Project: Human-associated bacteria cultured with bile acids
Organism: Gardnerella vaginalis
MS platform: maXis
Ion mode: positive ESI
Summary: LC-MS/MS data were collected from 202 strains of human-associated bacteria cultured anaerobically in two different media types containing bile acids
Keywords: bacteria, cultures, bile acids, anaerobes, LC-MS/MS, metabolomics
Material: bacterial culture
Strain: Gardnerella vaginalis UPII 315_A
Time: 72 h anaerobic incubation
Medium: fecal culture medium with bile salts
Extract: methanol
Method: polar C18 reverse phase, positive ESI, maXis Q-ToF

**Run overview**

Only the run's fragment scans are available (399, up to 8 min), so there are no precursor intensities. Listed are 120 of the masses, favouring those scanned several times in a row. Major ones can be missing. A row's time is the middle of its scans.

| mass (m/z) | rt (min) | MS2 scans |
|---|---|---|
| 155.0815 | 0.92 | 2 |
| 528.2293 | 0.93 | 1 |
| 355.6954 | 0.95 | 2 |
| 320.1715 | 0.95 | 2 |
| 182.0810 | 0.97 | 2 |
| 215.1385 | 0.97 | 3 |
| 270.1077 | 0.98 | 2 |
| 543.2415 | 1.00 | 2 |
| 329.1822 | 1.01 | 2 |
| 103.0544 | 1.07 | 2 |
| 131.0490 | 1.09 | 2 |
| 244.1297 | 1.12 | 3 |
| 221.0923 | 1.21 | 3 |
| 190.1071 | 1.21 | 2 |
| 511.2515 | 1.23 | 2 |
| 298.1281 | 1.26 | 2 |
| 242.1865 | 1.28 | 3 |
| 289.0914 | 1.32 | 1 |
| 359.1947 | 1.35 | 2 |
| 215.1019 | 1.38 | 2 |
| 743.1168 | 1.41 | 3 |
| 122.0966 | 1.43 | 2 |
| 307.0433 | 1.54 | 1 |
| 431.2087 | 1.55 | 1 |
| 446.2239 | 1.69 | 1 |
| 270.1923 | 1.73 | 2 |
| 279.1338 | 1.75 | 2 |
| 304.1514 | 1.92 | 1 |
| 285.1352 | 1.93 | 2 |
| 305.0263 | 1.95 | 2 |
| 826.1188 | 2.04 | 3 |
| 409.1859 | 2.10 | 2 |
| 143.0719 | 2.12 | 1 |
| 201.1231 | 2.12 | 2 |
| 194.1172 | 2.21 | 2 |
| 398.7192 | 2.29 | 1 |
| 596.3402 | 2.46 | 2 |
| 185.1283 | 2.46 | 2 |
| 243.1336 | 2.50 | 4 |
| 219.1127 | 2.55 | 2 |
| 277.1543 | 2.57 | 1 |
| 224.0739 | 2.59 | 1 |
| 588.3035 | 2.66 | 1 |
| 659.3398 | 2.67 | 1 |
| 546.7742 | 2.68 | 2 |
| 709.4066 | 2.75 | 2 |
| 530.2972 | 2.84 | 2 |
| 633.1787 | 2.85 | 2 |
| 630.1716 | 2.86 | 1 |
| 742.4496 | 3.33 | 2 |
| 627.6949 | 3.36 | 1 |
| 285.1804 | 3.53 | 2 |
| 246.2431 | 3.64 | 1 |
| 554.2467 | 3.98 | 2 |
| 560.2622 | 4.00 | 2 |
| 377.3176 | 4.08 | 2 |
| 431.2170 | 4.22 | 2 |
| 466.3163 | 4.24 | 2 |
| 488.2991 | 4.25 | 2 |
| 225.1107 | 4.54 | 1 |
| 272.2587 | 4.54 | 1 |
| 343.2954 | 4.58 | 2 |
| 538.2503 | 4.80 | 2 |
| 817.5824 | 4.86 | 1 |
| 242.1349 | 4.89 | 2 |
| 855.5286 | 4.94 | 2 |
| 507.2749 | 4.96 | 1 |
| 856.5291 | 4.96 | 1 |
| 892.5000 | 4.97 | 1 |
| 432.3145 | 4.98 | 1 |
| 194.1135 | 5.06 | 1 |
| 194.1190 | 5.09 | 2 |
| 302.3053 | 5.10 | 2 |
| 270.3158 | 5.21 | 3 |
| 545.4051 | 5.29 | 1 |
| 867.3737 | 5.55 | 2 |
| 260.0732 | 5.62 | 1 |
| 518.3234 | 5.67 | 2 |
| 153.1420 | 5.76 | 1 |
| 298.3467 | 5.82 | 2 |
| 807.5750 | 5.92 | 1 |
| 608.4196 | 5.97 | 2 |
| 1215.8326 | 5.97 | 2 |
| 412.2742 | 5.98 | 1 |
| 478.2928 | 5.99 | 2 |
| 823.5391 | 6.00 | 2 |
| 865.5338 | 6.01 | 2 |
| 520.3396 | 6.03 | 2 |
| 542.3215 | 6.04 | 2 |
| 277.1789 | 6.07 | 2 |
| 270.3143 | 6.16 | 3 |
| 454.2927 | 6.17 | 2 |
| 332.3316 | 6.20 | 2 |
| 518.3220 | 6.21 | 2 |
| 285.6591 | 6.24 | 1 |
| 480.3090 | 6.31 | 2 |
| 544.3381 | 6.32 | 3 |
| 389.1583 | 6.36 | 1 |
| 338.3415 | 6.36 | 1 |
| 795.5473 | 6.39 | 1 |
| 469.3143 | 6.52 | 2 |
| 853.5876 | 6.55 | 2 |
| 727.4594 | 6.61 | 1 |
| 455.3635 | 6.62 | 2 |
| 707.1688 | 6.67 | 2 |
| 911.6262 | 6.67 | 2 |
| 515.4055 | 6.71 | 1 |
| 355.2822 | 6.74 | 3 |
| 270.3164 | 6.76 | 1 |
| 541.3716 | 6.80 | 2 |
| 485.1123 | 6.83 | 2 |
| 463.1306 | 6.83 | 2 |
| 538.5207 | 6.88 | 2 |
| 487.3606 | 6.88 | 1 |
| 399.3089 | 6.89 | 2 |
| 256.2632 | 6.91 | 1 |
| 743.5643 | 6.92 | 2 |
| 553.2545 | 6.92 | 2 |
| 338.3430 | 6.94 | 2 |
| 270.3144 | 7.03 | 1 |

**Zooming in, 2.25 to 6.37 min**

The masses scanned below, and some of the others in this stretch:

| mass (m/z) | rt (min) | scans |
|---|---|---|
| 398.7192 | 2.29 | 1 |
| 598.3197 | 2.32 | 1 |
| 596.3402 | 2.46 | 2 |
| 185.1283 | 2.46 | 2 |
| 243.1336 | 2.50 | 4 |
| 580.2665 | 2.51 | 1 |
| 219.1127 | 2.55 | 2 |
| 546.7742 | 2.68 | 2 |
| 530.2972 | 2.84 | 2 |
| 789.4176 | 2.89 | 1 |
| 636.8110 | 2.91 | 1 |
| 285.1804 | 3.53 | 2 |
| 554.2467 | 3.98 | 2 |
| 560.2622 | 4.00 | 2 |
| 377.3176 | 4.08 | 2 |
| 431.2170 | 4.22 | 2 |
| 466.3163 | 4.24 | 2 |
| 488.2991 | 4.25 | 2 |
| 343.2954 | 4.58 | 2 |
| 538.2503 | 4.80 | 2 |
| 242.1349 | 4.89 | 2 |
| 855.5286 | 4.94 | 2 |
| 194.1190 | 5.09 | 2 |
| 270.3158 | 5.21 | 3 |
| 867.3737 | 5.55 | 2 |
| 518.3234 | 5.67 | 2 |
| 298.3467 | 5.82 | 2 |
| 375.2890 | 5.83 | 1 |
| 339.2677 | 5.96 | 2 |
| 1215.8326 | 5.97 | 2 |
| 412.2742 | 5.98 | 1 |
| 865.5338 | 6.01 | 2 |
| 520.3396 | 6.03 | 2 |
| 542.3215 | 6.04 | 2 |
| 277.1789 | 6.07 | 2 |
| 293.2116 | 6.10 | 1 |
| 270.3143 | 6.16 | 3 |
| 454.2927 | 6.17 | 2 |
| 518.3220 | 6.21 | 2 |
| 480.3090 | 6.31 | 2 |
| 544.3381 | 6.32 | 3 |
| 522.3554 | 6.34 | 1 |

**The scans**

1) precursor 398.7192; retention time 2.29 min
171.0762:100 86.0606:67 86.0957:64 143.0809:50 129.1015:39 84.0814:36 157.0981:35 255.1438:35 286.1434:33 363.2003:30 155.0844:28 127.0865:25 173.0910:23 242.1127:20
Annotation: Fragments with one fitting formula: 171.0762 C7H11N2O3+, 143.0809 C6H11N2O2+, 86.0957 C5H12N+, 86.0606 C4H8NO+, 84.0814 C5H10N+. Commonly read as 86.0957 (leucine or isoleucine immonium), 84.0814 (lysine or pipecolate immonium), though other structures fit.

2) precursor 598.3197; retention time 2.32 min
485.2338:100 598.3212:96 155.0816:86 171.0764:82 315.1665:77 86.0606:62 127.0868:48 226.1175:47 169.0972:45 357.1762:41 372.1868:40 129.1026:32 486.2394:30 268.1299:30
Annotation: Fragments with one fitting formula: 171.0764 C7H11N2O3+, 129.1026 C6H13N2O+, 127.0868 C6H11N2O+, 86.0606 C4H8NO+.

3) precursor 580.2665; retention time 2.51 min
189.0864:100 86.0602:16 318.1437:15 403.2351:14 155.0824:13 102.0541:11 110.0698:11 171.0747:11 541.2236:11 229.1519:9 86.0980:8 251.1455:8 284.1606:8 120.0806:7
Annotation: Fragments with one fitting formula: 120.0806 C8H10N+, 102.0541 C4H8NO2+, 86.0602 C4H8NO+.

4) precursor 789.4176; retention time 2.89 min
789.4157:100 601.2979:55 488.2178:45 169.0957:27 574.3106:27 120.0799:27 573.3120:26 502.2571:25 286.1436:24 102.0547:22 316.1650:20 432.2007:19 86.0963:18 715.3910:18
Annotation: Fragments with one fitting formula: 120.0799 C8H10N+, 102.0547 C4H8NO2+, 86.0963 C5H12N+. Commonly read as 120.0799 (phenylalanine immonium), 86.0963 (leucine or isoleucine immonium), though other structures fit.

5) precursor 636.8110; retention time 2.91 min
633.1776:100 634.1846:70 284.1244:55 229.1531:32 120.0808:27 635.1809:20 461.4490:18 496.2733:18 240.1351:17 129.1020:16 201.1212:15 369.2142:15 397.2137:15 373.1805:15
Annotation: Fragments with one fitting formula: 120.0808 C8H10N+. Commonly read as 120.0808 (phenylalanine immonium), though other structures fit.

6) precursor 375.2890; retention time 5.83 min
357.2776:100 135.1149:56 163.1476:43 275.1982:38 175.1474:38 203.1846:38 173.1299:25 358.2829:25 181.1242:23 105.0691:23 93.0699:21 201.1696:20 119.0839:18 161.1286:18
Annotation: Composition C24H39O3+; not identified further. Some main peaks are unassigned, so the spectrum may be mixed.

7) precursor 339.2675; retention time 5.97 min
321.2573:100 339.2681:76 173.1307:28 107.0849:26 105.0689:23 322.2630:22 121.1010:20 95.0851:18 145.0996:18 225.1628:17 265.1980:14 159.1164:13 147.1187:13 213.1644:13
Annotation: Composition C24H35O+; not identified further. This scan alone may not settle the call. Confidence 0.93.
Peak assignments:
  339.2681: C24H35O+ (precursor)
  321.2573: C24H33+ loss of H2O
  225.1628: C17H21+
  213.1644: C16H21+
  159.1164: C12H15+
  121.1010: C9H13+
  107.0849: C8H11+
  95.0851: C7H11+
Ranked candidates for C24H34O [M+H]+:
  CC12CCC3C(CCC4CC(=C5C=CC=C5)CCC43C)C1CCC2O (0.12)
  C=CCC(C)C1CCC2C3C=CC4=CC(=O)CCC4(C)C3CCC12C (0.03)
  other (0.85)

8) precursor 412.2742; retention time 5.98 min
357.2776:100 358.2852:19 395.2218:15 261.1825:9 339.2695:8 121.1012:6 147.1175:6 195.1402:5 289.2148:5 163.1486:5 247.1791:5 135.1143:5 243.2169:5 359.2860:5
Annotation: Fragments with one fitting formula: 163.1486 C12H19+, 147.1175 C11H15+, 121.1012 C9H13+.

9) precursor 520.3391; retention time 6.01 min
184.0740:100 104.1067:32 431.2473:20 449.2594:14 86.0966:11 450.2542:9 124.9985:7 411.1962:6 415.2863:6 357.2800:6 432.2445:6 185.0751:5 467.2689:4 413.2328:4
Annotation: LPC 18:2, C26H50NO7P, [M+H]+; lysophosphatidylcholine by its class-specific fragments. The chain is known only by its carbons and double bonds.
Peak assignments:
  415.2863: C26H39O4+
  357.2800: C24H37O2+
  184.0740: C5H15NO4P+
  104.1067: C5H14NO+
  86.0966: C5H12N+

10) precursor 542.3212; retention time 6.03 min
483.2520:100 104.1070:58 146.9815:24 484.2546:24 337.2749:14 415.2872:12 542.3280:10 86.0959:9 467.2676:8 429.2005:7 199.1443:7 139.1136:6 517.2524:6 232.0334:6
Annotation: Comes out with scan 9, and the two masses fit one molecule, C26H50NO7P, as [M+H]+ there and [M+Na]+ here. The ion is then C26H50NNaO7P+.

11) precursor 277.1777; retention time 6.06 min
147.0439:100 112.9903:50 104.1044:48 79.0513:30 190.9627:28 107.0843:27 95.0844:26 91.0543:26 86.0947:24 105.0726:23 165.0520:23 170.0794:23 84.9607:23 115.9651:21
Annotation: Unknown.

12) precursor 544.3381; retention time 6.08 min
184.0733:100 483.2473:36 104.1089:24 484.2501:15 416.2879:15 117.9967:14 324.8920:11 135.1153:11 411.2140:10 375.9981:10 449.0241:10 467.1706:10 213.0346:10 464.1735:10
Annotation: Ion formula probably C26H52NNaO7P+. Confidence 0.56.
Peak assignments:
  416.2879: C20H44NNaO4P+

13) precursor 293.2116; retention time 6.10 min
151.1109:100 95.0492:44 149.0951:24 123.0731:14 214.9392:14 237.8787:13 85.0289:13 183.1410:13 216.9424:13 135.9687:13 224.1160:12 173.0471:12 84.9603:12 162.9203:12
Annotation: Composition C18H29O3+; not identified further. This scan alone may not settle the call.

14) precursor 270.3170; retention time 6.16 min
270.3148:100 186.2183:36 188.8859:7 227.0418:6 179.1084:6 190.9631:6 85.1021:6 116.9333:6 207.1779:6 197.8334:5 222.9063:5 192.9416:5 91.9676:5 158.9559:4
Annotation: Composition C18H40N+; not identified further. This scan alone may not settle the call.

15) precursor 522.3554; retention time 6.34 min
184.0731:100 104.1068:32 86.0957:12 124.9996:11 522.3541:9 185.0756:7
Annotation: [M+H]+ of LPC 18:1, C26H52NO7P (rule-based lipid annotation). Double-bond position and branching are not determined.
Peak assignments:
  522.3541: C26H53NO7P+ (precursor)
  184.0731: C5H15NO4P+
  124.9996: C2H6O4P+
  104.1068: C5H14NO+
  86.0957: C5H12N+

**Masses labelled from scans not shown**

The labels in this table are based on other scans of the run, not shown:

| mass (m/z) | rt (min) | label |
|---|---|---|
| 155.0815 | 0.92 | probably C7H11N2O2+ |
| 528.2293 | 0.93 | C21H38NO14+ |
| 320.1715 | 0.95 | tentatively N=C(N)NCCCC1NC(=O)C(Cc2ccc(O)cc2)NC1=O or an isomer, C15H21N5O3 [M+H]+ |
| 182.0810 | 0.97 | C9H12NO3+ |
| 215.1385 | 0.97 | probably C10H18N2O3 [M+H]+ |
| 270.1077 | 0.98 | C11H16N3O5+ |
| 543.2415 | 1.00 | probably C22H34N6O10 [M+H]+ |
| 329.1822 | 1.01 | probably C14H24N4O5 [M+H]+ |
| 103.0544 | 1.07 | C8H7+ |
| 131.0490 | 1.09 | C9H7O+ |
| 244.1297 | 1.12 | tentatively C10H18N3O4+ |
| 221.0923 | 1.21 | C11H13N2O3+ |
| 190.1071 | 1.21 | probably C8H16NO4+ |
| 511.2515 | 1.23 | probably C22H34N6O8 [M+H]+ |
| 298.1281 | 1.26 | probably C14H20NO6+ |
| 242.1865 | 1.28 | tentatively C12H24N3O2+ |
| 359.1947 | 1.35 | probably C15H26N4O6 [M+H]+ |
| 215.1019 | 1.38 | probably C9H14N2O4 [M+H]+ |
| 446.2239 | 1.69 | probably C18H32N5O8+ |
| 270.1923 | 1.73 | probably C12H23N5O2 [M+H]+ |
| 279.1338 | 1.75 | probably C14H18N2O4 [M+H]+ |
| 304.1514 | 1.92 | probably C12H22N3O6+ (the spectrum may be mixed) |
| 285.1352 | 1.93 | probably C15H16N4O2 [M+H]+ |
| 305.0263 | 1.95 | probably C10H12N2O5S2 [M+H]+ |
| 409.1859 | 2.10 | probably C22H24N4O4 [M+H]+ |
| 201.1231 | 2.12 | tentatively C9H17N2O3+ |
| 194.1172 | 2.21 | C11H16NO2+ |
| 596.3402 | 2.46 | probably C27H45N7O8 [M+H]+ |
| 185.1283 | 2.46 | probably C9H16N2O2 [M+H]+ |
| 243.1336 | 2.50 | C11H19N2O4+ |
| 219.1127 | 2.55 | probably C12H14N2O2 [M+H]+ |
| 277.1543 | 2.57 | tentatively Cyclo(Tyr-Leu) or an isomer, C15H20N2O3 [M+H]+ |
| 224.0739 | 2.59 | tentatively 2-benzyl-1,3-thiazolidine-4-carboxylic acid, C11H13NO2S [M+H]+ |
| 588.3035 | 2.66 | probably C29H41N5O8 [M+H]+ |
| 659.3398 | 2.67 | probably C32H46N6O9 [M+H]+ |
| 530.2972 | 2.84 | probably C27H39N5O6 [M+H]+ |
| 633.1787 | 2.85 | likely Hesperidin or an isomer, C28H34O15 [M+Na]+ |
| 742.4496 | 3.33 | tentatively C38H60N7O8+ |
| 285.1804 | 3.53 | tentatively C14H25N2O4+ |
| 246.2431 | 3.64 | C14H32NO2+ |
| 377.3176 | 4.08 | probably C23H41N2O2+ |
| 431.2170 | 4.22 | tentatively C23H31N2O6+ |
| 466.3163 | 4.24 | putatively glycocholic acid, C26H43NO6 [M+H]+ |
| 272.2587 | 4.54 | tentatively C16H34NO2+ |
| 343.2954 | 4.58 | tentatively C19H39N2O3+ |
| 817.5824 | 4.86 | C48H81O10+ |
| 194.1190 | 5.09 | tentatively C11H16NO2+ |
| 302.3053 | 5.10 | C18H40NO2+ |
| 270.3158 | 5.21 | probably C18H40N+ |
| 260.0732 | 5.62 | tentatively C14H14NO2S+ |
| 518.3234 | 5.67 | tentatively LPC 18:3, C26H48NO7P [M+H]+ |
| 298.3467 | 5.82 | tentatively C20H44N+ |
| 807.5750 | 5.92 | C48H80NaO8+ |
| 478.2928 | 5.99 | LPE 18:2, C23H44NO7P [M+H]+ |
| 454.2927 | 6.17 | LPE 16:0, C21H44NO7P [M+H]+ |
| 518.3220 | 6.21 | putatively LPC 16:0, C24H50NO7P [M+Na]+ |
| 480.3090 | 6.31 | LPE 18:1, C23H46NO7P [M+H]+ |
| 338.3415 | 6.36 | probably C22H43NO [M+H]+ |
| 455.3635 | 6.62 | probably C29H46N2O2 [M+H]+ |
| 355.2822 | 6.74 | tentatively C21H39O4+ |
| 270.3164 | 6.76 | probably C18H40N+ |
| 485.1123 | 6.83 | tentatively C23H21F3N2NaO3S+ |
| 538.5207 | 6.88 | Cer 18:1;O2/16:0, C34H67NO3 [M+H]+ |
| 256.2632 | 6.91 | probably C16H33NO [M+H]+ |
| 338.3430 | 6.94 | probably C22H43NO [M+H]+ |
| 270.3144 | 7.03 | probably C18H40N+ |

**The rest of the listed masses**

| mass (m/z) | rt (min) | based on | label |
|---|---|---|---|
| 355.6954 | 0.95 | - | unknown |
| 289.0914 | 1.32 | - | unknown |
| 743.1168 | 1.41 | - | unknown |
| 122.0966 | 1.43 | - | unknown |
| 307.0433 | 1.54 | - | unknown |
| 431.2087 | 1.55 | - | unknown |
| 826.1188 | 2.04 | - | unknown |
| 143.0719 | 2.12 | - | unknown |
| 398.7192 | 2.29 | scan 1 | unknown |
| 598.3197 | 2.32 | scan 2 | unknown |
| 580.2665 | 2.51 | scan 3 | unknown |
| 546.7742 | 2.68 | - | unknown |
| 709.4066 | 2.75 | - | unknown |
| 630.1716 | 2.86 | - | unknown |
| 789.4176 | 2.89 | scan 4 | unknown |
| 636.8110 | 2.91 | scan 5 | unknown |
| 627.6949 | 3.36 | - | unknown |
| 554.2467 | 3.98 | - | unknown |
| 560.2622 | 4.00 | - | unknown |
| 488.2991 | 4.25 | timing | probably [M+Na]+ of the molecule that gives 466.3163 (putatively glycocholic acid) |
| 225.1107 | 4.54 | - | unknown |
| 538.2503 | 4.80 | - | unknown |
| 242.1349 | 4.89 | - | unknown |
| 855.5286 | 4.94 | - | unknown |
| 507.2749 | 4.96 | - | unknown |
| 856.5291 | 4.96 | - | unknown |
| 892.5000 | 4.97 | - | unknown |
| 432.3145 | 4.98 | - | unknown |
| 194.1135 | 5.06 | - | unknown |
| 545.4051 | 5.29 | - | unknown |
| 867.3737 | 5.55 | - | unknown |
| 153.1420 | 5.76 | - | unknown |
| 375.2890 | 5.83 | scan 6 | probably C24H39O3+ (the spectrum may be mixed) |
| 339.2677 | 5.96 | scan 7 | probably C24H35O+ |
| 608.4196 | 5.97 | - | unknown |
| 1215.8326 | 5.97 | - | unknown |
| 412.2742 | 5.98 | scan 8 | unknown |
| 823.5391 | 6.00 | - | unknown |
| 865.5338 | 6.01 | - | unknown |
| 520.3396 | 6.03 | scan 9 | LPC 18:2, C26H50NO7P [M+H]+ |
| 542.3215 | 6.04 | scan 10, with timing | probably [M+Na]+ of the molecule that gives 520.3396 (LPC 18:2) |
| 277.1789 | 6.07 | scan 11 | unknown |
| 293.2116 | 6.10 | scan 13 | probably C18H29O3+ |
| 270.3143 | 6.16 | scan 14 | probably C18H40N+ |
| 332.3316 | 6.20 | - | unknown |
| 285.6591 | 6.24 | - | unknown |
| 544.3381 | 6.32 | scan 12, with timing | probably [M+Na]+ of the molecule that gives 522.3554 (LPC 18:1) |
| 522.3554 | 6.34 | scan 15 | LPC 18:1, C26H52NO7P [M+H]+ |
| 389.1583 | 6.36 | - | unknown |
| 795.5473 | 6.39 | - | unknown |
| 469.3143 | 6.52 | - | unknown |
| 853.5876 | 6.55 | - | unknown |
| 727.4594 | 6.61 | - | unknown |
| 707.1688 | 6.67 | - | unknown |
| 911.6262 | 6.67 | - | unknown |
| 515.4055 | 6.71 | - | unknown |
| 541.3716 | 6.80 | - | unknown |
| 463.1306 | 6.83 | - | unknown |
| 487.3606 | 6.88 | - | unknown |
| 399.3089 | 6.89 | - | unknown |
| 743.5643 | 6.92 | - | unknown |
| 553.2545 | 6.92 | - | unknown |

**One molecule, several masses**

- At 4.24 min, 2 masses probably come from one molecule, putatively glycocholic acid (C26H43NO6): 466.3163 [M+H]+ and 488.2991 [M+Na]+.
- At 6.03 min, 2 masses probably come from one molecule, LPC 18:2 (C26H50NO7P): 520.3396 [M+H]+ and 542.3215 [M+Na]+.
- At 6.34 min, 2 masses probably come from one molecule, LPC 18:1 (C26H52NO7P): 522.3554 [M+H]+ and 544.3381 [M+Na]+.